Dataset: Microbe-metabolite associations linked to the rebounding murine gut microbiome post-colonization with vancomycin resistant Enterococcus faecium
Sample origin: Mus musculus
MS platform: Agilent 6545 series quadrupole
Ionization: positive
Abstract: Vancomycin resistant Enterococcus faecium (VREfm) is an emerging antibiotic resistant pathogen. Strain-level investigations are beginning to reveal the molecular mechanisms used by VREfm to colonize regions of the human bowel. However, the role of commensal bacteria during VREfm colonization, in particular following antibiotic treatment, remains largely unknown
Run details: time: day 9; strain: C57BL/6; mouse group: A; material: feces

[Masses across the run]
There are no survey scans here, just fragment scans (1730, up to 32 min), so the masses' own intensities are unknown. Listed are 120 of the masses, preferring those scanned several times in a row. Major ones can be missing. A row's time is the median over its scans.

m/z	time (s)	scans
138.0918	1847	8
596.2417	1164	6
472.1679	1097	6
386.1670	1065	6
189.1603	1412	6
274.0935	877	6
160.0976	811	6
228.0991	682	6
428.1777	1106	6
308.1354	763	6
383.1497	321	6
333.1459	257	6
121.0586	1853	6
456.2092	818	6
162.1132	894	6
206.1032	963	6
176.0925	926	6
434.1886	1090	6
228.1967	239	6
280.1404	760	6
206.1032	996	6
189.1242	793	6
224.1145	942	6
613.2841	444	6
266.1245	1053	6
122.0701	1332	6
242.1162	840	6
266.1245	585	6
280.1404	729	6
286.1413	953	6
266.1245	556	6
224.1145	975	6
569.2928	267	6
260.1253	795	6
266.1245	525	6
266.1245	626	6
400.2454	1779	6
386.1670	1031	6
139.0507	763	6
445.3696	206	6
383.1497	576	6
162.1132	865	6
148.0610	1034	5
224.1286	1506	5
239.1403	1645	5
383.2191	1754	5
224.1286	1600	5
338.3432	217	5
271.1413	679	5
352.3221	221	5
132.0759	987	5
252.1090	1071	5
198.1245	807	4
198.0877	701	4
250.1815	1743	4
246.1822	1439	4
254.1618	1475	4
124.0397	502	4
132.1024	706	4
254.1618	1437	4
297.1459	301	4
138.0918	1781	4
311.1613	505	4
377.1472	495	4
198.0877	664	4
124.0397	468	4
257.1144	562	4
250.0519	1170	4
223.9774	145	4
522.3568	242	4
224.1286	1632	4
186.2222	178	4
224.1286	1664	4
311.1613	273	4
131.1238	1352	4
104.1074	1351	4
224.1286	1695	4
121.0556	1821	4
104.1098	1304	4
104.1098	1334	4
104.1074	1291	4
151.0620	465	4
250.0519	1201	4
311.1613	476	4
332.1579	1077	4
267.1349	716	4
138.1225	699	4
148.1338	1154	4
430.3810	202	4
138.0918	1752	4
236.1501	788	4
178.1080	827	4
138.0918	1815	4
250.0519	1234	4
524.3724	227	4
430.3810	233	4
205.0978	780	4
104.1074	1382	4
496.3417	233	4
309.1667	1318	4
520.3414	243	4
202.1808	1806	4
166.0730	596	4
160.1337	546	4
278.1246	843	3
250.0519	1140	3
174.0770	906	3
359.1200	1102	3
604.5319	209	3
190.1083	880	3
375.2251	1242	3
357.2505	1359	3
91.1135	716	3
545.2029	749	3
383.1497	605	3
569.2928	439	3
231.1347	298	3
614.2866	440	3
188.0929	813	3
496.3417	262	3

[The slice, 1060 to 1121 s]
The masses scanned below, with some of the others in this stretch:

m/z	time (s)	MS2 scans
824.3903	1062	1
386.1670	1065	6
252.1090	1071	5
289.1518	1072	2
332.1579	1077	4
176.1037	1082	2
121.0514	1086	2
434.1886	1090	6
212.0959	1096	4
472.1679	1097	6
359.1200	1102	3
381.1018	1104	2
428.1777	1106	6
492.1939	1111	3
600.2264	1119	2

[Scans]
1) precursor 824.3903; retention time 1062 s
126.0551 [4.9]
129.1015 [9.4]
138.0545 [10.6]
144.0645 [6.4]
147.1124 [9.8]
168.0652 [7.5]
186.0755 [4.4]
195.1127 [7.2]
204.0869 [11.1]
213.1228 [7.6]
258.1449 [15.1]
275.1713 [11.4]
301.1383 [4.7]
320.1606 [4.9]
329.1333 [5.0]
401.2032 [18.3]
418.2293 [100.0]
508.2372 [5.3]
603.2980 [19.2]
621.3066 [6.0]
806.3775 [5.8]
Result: C33H58N7O17+; most likely C33H57N7O17 as [M+H]+. No structure assigned. Confidence 0.98. Likely class: Saccharolipids.
Chance of each structure for C33H57N7O17 [M+H]+:
- 0.10 (NAG)(NAM)-AqK, CC(=O)NC1C(OC2C(CO)OC(O)C(NC(C)=O)C2OC(C)C(=O)NC(C)C(=O)NC(CCC(=O)NC(CCCCN)C(=O)O)C(N)=O)OC(CO)C(O)C1O (in silico)
- 0.06 CC(=O)NC1C(O)OC(CO)C(OC2OC(CO)C(O)C(OC(C)C(=O)NC(C)C(=O)NC(CCC(=O)NC(CCCCN)C(=O)O)C(N)=O)C2NC(C)=O)C1O
- 0.84 other
Peaks:
- 126.0551 C6H8NO2+
- 129.1015 C6H13N2O+
- 138.0545 C7H8NO2+
- 144.0645 C6H10NO3+
- 147.1124 C6H15N2O2+
- 168.0652 C8H10NO3+
- 186.0755 C8H12NO4+
- 195.1127 C10H15N2O2+
- 213.1228 C10H17N2O3+
- 275.1713 C11H23N4O4+
- 301.1383 C13H21N2O6+
- 329.1333 C14H21N2O7+
- 418.2293 C17H32N5O7+
- 508.2372 C22H38NO12+
- 806.3775 C33H56N7O16+ (H2O lost)

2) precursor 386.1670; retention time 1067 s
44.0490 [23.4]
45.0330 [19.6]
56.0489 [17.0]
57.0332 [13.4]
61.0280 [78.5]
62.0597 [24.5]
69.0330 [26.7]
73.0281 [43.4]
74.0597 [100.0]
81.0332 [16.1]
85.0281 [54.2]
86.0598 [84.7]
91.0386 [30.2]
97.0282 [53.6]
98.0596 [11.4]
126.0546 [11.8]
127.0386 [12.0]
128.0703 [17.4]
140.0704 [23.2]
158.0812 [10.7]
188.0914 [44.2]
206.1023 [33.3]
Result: C14H28NO11+; most likely C14H27NO11 as [M+H]+. No structure assigned. Confidence 0.97. Likely class: Organooxygen compounds.
Chance of each structure for C14H27NO11 [M+H]+:
- 0.09 OCCNCC1(O)OCC(O)C(OC2OC(CO)C(O)C(O)C2O)C1O (in silico)
- 0.05 NCCOC1OC(COC2OC(CO)C(O)C(O)C2O)C(O)C(O)C1O
- 0.04 OCC1OC(NCCOC2OC(CO)C(O)C(O)C2O)C(O)C(O)C1O
- 0.04 OCCNC1OC(CO)C(OC2OC(CO)C(O)C(O)C2O)C(O)C1O
- 0.03 OCCNCC1(O)OCC(O)C(O)C1OC1OC(CO)C(O)C(O)C1O (in silico)
- 0.75 other
Peaks:
- 44.0490 C2H6N+
- 45.0330 C2H5O+
- 56.0489 C3H6N+
- 57.0332 C3H5O+
- 61.0280 C2H5O2+
- 62.0597 C2H8NO+
- 69.0330 C4H5O+
- 73.0281 C3H5O2+
- 74.0597 C3H8NO+
- 81.0332 C5H5O+
- 85.0281 C4H5O2+
- 86.0598 C4H8NO+
- 91.0386 C3H7O3+
- 97.0282 C5H5O2+
- 98.0596 C5H8NO+
- 126.0546 C6H8NO2+
- 127.0386 C6H7O3+
- 128.0703 C6H10NO2+
- 140.0704 C7H10NO2+
- 158.0812 C7H12NO3+
- 188.0914 C8H14NO4+
- 206.1023 C8H16NO5+

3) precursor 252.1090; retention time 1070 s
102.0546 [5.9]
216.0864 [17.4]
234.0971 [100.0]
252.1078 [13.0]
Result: C9H18NO7+; most likely C9H17NO7 as [M+H]+. No structure assigned. Confidence 0.98. Likely class: Carboxylic acids and derivatives.
Chance of each structure for C9H17NO7 [M+H]+:
- 0.11 N-(1-Deoxy-1-fructosyl)alanine, CC(NCC1(O)OC(CO)C(O)C1O)C(=O)O
- 0.11 N-(1-deoxy-fructopyranos-1-yl)-alanine betaine, CC(NCC1(O)OCC(O)C(O)C1O)C(=O)O
- 0.11 CC(NC(C=O)C(O)C(O)C(O)CO)C(=O)O
- 0.04 CC(NCC(=O)C(O)C(O)C(O)CO)C(=O)O
- 0.63 other
Peaks:
- 102.0546 C4H8NO2+
- 216.0864 C9H14NO5+ (2 H2O lost)
- 234.0971 C9H16NO6+ (H2O lost)
- 252.1078 C9H18NO7+ precursor

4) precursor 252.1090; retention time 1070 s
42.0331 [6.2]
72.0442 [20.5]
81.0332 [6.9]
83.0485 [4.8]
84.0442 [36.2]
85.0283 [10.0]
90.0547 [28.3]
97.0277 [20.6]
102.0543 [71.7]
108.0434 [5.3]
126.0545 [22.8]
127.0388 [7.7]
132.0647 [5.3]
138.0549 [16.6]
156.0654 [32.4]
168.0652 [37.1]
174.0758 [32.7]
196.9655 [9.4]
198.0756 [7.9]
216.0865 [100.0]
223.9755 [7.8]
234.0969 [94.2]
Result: Level 3: related to the [M+H]+ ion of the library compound, O=CC(NC(CCC(=O)O)C(=O)O)C(O)C(O)C(O)CO, with -C2H2O2 (-58.0055 Da). That gives C9H17NO7 ([M+H]+). Treat the relationship as a lead only.
Peaks:
- 72.0442 C3H6NO+
- 84.0442 C4H6NO+
- 85.0283 C4H5O2+
- 90.0547 C3H8NO2+
- 97.0277 C5H5O2+
- 102.0543 C4H8NO2+
- 126.0545 C6H8NO2+
- 127.0388 C6H7O3+
- 132.0647 C5H10NO3+
- 138.0549 C7H8NO2+
- 156.0654 C7H10NO3+
- 168.0652 C8H10NO3+
- 174.0758 C7H12NO4+ (C2H6O3 lost)
- 198.0756 C9H12NO4+ (3 H2O lost)
- 216.0865 C9H14NO5+ (2 H2O lost)
- 234.0969 C9H16NO6+ (H2O lost)

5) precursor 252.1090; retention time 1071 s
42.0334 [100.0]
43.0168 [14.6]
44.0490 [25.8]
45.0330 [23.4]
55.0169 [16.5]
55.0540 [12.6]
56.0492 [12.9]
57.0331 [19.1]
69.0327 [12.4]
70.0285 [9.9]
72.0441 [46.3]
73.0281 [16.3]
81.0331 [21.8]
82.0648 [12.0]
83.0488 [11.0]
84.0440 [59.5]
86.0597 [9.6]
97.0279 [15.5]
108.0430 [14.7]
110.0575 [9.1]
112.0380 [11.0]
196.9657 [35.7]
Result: C9H18NO7+; most likely C9H17NO7 as [M+H]+. No structure assigned. Confidence 0.94.
Peaks:
- 42.0334 C2H4N+
- 43.0168 C2H3O+
- 44.0490 C2H6N+
- 45.0330 C2H5O+
- 55.0169 C3H3O+
- 55.0540 C4H7+
- 56.0492 C3H6N+
- 57.0331 C3H5O+
- 69.0327 C4H5O+
- 70.0285 C3H4NO+
- 72.0441 C3H6NO+
- 73.0281 C3H5O2+
- 81.0331 C5H5O+
- 82.0648 C5H8N+
- 83.0488 C5H7O+
- 84.0440 C4H6NO+
- 86.0597 C4H8NO+
- 97.0279 C5H5O2+

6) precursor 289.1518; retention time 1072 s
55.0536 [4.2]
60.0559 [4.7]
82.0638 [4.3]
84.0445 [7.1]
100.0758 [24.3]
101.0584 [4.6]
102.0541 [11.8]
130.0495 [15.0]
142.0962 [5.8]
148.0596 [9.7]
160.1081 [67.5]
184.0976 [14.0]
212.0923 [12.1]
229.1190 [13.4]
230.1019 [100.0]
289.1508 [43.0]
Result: C11H21N4O5+; most likely C11H20N4O5 as [M+H]+. No structure assigned. Confidence 0.99. Likely class: Carboxylic acids and derivatives.
Chance of each structure for C11H20N4O5 [M+H]+:
- 0.21 N=C(N)NCCCCC(=O)NC(CCC(=O)O)C(=O)O (in silico)
- 0.79 other
Peaks:
- 55.0536 C4H7+
- 84.0445 C4H6NO+
- 100.0758 C5H10NO+
- 102.0541 C4H8NO2+
- 130.0495 C5H8NO3+
- 142.0962 C6H12N3O+
- 148.0596 C5H10NO4+
- 160.1081 C6H14N3O2+
- 230.1019 C10H16NO5+ (CH5N3 lost)
- 289.1508 C11H21N4O5+ precursor

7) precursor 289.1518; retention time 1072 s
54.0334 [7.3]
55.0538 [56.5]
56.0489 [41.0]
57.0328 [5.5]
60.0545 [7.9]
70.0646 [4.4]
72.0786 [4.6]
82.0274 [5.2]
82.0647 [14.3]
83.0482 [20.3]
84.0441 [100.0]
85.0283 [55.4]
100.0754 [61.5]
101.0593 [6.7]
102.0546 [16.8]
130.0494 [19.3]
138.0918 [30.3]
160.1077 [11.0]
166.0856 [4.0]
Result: C11H21N4O5+; most likely C11H20N4O5 as [M+H]+. No structure assigned. Confidence 0.98. Likely class: Carboxylic acids and derivatives.
Chance of each structure for C11H20N4O5 [M+H]+:
- 0.22 N=C(N)NCCCCC(=O)NC(CCC(=O)O)C(=O)O (in silico)
- 0.78 other
Peaks:
- 54.0334 C3H4N+
- 55.0538 C4H7+
- 56.0489 C3H6N+
- 57.0328 C3H5O+
- 70.0646 C4H8N+
- 82.0647 C5H8N+
- 83.0482 C5H7O+
- 84.0441 C4H6NO+
- 85.0283 C4H5O2+
- 100.0754 C5H10NO+
- 101.0593 C5H9O2+
- 102.0546 C4H8NO2+
- 130.0494 C5H8NO3+
- 138.0918 C8H12NO+
- 160.1077 C6H14N3O2+
- 166.0856 C9H12NO2+

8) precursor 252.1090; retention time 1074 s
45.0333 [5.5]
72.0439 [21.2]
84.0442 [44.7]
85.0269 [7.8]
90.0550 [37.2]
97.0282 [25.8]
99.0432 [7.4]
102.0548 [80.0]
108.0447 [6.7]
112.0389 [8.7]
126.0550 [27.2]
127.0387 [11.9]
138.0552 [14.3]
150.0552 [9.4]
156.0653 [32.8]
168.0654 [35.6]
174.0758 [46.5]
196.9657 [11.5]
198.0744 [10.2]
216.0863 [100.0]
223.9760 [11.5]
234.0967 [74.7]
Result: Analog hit: N-Acetyl-D-Mannosamine | CC(=O)NC(C=O)C(O)C(O)C(O)CO | [M+H]+ | delta +30.0106 | +CH2O. So [M+H]+ of C9H17NO7. The formula is firmer than the structure.
Peaks:
- 72.0439 C3H6NO+
- 84.0442 C4H6NO+
- 90.0550 C3H8NO2+
- 97.0282 C5H5O2+
- 99.0432 C5H7O2+
- 102.0548 C4H8NO2+
- 108.0447 C6H6NO+
- 112.0389 C5H6NO2+
- 126.0550 C6H8NO2+
- 127.0387 C6H7O3+
- 138.0552 C7H8NO2+
- 150.0552 C8H8NO2+
- 156.0653 C7H10NO3+
- 168.0654 C8H10NO3+
- 174.0758 C7H12NO4+ (C2H6O3 lost)
- 216.0863 C9H14NO5+ (2 H2O lost)
- 234.0967 C9H16NO6+ (H2O lost)

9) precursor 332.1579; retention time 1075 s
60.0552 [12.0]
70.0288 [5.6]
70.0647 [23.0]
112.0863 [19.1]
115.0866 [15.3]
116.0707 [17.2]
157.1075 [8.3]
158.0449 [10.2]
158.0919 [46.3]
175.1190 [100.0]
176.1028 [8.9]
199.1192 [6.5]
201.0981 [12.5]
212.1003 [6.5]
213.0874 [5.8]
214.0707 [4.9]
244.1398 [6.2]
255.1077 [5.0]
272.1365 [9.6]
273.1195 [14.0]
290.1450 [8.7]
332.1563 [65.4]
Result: C12H22N5O6+; most likely C12H21N5O6 as [M+H]+. No structure assigned. Confidence 0.99.
Peaks:
- 70.0288 C3H4NO+
- 70.0647 C4H8N+
- 112.0863 C5H10N3+
- 115.0866 C5H11N2O+
- 116.0707 C5H10NO2+
- 157.1075 C6H13N4O+
- 158.0919 C6H12N3O2+
- 175.1190 C6H15N4O2+
- 176.1028 C6H14N3O3+
- 199.1192 C8H15N4O2+
- 201.0981 C7H13N4O3+
- 213.0874 C9H13N2O4+
- 214.0707 C9H12NO5+
- 244.1398 C9H18N5O3+ (C3H4O3 lost)
- 255.1077 C10H15N4O4+ (C2H7NO2 lost)
- 273.1195 C10H17N4O5+ (C2H5NO lost)
- 290.1450 C10H20N5O5+ (C2H2O lost)
- 332.1563 C12H22N5O6+ precursor

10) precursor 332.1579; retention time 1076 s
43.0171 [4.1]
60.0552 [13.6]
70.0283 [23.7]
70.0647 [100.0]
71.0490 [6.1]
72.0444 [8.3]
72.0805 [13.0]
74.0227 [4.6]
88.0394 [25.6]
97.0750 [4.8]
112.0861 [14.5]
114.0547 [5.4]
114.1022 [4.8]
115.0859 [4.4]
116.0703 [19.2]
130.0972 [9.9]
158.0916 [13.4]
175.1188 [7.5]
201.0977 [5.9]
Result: C12H22N5O6+; most likely C12H21N5O6 as [M+H]+. No structure assigned. Confidence 0.97.
Peaks:
- 43.0171 C2H3O+
- 70.0283 C3H4NO+
- 70.0647 C4H8N+
- 71.0490 C4H7O+
- 72.0444 C3H6NO+
- 72.0805 C4H10N+
- 74.0227 C2H4NO2+
- 88.0394 C3H6NO2+
- 97.0750 C5H9N2+
- 112.0861 C5H10N3+
- 114.0547 C5H8NO2+
- 114.1022 C5H12N3+
- 115.0859 C5H11N2O+
- 116.0703 C5H10NO2+
- 130.0972 C5H12N3O+
- 158.0916 C6H12N3O2+
- 175.1188 C6H15N4O2+
- 201.0977 C7H13N4O3+

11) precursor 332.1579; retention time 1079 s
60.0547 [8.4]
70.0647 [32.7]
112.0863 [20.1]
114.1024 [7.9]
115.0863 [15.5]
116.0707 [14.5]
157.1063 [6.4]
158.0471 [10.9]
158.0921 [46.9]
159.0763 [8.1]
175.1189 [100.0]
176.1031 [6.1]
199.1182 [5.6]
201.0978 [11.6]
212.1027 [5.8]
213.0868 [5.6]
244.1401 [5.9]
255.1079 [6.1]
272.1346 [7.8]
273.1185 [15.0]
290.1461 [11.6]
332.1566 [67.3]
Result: C12H22N5O6+; most likely C12H21N5O6 as [M+H]+. No structure assigned. Confidence 0.99.
Peaks:
- 70.0647 C4H8N+
- 112.0863 C5H10N3+
- 114.1024 C5H12N3+
- 115.0863 C5H11N2O+
- 116.0707 C5H10NO2+
- 158.0471 C9H6N2O+•
- 158.0921 C6H12N3O2+
- 159.0763 C6H11N2O3+
- 175.1189 C6H15N4O2+
- 176.1031 C6H14N3O3+
- 199.1182 C8H15N4O2+
- 201.0978 C7H13N4O3+
- 212.1027 C9H14N3O3+
- 213.0868 C9H13N2O4+
- 244.1401 C9H18N5O3+ (C3H4O3 lost)
- 255.1079 C10H15N4O4+ (C2H7NO2 lost)
- 272.1346 C10H18N5O4+ (C2H4O2 lost)
- 273.1185 C10H17N4O5+ (C2H5NO lost)
- 332.1566 C12H22N5O6+ precursor

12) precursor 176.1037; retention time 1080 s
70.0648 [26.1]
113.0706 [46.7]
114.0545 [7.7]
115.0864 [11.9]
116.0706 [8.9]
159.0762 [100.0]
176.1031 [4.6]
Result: Level 2: Citrulline | C6H13N3O3 | [M+H]+ | NC(=O)NCCCC(N)C(=O)O. Class: Organic acids and derivatives / Carboxylic acids and derivatives.
Peaks:
- 70.0648 C4H8N+
- 113.0706 C5H9N2O+ (CH5NO2 lost)
- 114.0545 C5H8NO2+ (CH6N2O lost)
- 115.0864 C5H11N2O+ (CH3NO2 lost)
- 116.0706 C5H10NO2+ (*CCCC(N)C(=O)O)
- 159.0762 C6H11N2O3+ (NH3 lost)
- 176.1031 C6H14N3O3+ precursor

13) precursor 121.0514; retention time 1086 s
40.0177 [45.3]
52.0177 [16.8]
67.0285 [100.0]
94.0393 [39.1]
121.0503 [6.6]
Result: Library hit: Purine; C5H4N4; [M+H]+; c1ncc2nc[nH]c2n1. (Organoheterocyclic compounds > Imidazopyrimidines).
Peaks:
- 40.0177 C2H2N+ (C3H3N3 lost)
- 52.0177 C3H2N+ (C2H3N3 lost)
- 67.0285 C3H3N2+ (C2H2N2 lost)
- 94.0393 C4H4N3+ (HCN lost)
- 121.0503 C5H5N4+ precursor

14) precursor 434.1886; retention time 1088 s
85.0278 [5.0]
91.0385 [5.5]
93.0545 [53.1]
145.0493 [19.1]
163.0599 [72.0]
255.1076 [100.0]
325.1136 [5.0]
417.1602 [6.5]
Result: C15H32NO13+; most likely C15H28O13 as [M+NH4]+. No structure assigned. Confidence 0.95. Likely class: Glycerolipids.
Chance of each structure for C15H28O13 [M+NH4]+:
- 0.09 OCC(O)COC1OC(COC2OC(CO)C(O)C(O)C2O)C(O)C(O)C1O
- 0.05 OCC1OC(OCC(O)COC2OC(CO)C(O)C(O)C2O)C(O)C(O)C1O
- 0.04 2-(D-glucopyranosyloxy)-3-hydroxypropyl D-galactopyranoside, OCC(COC1OC(CO)C(O)C(O)C1O)OC1OC(CO)C(O)C(O)C1O
- 0.82 other
Peaks:
- 85.0278 C4H5O2+
- 91.0385 C3H7O3+
- 93.0545 C3H9O3+
- 145.0493 C6H9O4+
- 163.0599 C6H11O5+
- 255.1076 C9H19O8+
- 417.1602 C15H29O13+ (NH3 lost)

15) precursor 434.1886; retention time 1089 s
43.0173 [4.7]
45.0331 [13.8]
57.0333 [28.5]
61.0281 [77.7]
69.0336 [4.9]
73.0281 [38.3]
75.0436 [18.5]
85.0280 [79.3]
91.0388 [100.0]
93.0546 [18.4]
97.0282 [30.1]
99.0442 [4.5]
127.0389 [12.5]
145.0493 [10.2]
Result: C15H32NO13+; most likely C15H28O13 as [M+NH4]+. No structure assigned. Confidence 0.97. Likely class: Glycerolipids.
Peaks:
- 43.0173 C2H3O+
- 45.0331 C2H5O+
- 57.0333 C3H5O+
- 61.0281 C2H5O2+
- 69.0336 C4H5O+
- 73.0281 C3H5O2+
- 75.0436 C3H7O2+
- 85.0280 C4H5O2+
- 91.0388 C3H7O3+
- 93.0546 C3H9O3+
- 97.0282 C5H5O2+
- 99.0442 C5H7O2+
- 127.0389 C6H7O3+
- 145.0493 C6H9O4+

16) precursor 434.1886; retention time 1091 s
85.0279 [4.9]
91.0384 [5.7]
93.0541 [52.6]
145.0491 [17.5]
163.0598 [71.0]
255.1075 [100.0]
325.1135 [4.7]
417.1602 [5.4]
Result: C15H32NO13+; most likely C15H28O13 as [M+NH4]+. No structure assigned. Confidence 0.94. Likely class: Glycerolipids.
Chance of each structure for C15H28O13 [M+NH4]+:
- 0.09 OCC(O)COC1OC(COC2OC(CO)C(O)C(O)C2O)C(O)C(O)C1O
- 0.05 OCC1OC(OCC(O)COC2OC(CO)C(O)C(O)C2O)C(O)C(O)C1O
- 0.04 2-(D-glucopyranosyloxy)-3-hydroxypropyl D-galactopyranoside, OCC(COC1OC(CO)C(O)C(O)C1O)OC1OC(CO)C(O)C(O)C1O
- 0.82 other
Peaks:
- 85.0279 C4H5O2+
- 91.0384 C3H7O3+
- 93.0541 C3H9O3+
- 145.0491 C6H9O4+
- 163.0598 C6H11O5+
- 255.1075 C9H19O8+
- 417.1602 C15H29O13+ (NH3 lost)

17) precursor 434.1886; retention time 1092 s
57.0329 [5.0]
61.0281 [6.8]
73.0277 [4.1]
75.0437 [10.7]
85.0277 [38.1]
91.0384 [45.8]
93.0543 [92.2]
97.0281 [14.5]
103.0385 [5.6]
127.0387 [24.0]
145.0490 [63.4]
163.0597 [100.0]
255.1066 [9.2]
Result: C15H32NO13+; most likely C15H28O13 as [M+NH4]+. No structure assigned. Confidence 0.99. Likely class: Glycerolipids.
Chance of each structure for C15H28O13 [M+NH4]+:
- 0.09 OCC(O)COC1OC(COC2OC(CO)C(O)C(O)C2O)C(O)C(O)C1O
- 0.05 OCC1OC(OCC(O)COC2OC(CO)C(O)C(O)C2O)C(O)C(O)C1O
- 0.04 2-(D-glucopyranosyloxy)-3-hydroxypropyl D-galactopyranoside, OCC(COC1OC(CO)C(O)C(O)C1O)OC1OC(CO)C(O)C(O)C1O
- 0.82 other
Peaks:
- 57.0329 C3H5O+
- 61.0281 C2H5O2+
- 73.0277 C3H5O2+
- 75.0437 C3H7O2+
- 85.0277 C4H5O2+
- 91.0384 C3H7O3+
- 93.0543 C3H9O3+
- 97.0281 C5H5O2+
- 103.0385 C4H7O3+
- 127.0387 C6H7O3+
- 145.0490 C6H9O4+
- 163.0597 C6H11O5+
- 255.1066 C9H19O8+

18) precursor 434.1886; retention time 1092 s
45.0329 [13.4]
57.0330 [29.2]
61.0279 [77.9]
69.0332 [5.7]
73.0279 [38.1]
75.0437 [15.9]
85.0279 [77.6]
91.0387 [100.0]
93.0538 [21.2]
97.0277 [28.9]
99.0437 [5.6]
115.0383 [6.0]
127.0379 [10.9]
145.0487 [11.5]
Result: C15H32NO13+; most likely C15H28O13 as [M+NH4]+. No structure assigned. Confidence 0.97. Likely class: Glycerolipids.
Peaks:
- 45.0329 C2H5O+
- 57.0330 C3H5O+
- 61.0279 C2H5O2+
- 69.0332 C4H5O+
- 73.0279 C3H5O2+
- 75.0437 C3H7O2+
- 85.0279 C4H5O2+
- 91.0387 C3H7O3+
- 93.0538 C3H9O3+
- 97.0277 C5H5O2+
- 99.0437 C5H7O2+
- 115.0383 C5H7O3+
- 127.0379 C6H7O3+
- 145.0487 C6H9O4+

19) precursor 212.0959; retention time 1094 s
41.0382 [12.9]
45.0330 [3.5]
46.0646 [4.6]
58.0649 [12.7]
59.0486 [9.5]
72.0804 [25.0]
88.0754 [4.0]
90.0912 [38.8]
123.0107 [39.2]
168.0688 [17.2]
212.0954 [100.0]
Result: The ion is C7H18NO4S+. Confidence 1.00. Likely class: Organic sulfonic acids and derivatives.
Peaks:
- 41.0382 C3H5+
- 45.0330 C2H5O+
- 46.0646 C2H8N+
- 58.0649 C3H8N+
- 59.0486 C3H7O+
- 72.0804 C4H10N+
- 88.0754 C4H10NO+
- 90.0912 C4H12NO+
- 123.0107 C3H7O3S+ (C4H11NO lost)
- 168.0688 C5H14NO3S+ (C2H4O lost)
- 212.0954 C7H18NO4S+ precursor

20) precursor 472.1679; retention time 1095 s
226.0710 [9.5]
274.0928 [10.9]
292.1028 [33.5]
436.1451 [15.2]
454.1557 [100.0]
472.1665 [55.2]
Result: C17H30NO14+; most likely C17H29NO14 as [M+H]+. No structure assigned. Confidence 0.98.
Chance of each structure for C17H29NO14 [M+H]+:
- 0.14 O=C(O)CCC(NCC1(O)OCC(O)C(OC2OC(CO)C(O)C(O)C2O)C1O)C(=O)O
- 0.05 O=C(O)CCC(NCC1(O)OC(CO)C(OC2OC(CO)C(O)C(O)C2O)C1O)C(=O)O (in silico)
- 0.81 other
Peaks:
- 226.0710 C10H12NO5+
- 292.1028 C11H18NO8+
- 436.1451 C17H26NO12+ (2 H2O lost)
- 454.1557 C17H28NO13+ (H2O lost)
- 472.1665 C17H30NO14+ precursor

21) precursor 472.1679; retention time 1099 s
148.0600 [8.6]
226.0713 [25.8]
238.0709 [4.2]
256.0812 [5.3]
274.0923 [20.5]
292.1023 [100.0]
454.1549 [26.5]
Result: C17H30NO14+; most likely C17H29NO14 as [M+H]+. No structure assigned. Confidence 0.98.
Chance of each structure for C17H29NO14 [M+H]+:
- 0.14 O=C(O)CCC(NCC1(O)OCC(O)C(OC2OC(CO)C(O)C(O)C2O)C1O)C(=O)O
- 0.05 O=C(O)CCC(NCC1(O)OC(CO)C(OC2OC(CO)C(O)C(O)C2O)C1O)C(=O)O (in silico)
- 0.81 other
Peaks:
- 148.0600 C5H10NO4+
- 226.0713 C10H12NO5+
- 238.0709 C11H12NO5+
- 256.0812 C11H14NO6+
- 274.0923 C11H16NO7+
- 292.1023 C11H18NO8+
- 454.1549 C17H28NO13+ (H2O lost)

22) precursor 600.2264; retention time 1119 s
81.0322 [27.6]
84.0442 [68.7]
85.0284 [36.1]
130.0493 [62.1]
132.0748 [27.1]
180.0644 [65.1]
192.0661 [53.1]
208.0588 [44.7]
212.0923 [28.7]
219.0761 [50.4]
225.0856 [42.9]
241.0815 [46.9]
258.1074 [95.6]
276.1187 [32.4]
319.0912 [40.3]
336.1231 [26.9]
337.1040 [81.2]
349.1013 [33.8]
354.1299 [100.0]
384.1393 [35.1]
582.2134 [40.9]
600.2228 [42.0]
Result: Level 4: C26H31FN9O5P | [M+H]+.
Peaks:
- 84.0442 C4H6NO+
- 85.0284 C4H5O2+
- 276.1187 C19H15FN+
- 582.2134 C26H30FN9O4P+ (H2O lost)
- 600.2228 C26H32FN9O5P+ precursor

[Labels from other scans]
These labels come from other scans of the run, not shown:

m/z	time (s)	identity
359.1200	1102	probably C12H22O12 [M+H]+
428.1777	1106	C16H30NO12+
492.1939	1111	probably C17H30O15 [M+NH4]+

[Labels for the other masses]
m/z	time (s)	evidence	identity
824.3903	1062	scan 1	probably C33H57N7O17 [M+H]+
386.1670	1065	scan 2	probably C14H27NO11 [M+H]+
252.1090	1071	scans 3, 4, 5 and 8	probably C9H17NO7 [M+H]+
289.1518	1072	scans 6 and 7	probably C11H20N4O5 [M+H]+
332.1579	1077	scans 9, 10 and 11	probably C12H21N5O6 [M+H]+
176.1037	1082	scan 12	putatively Citrulline, C6H13N3O3 [M+H]+
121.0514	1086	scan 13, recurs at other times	putatively Purine, C5H4N4 [M+H]+ (perhaps background, or a peak's tail)
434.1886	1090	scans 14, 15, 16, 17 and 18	probably C15H28O13 [M+NH4]+
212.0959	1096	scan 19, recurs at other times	C7H18NO4S+ (perhaps background, or a peak's tail)
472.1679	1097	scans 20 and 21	probably C17H29NO14 [M+H]+
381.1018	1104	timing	probably [M+Na]+ of the molecule that gives 359.1200 (C12H22O12)
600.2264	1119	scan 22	probably C26H31FN9O5P [M+H]+

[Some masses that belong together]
- At 1102 s, 2 masses probably come from one molecule, C12H22O12: 359.1200 [M+H]+ and 381.1018 [M+Na]+.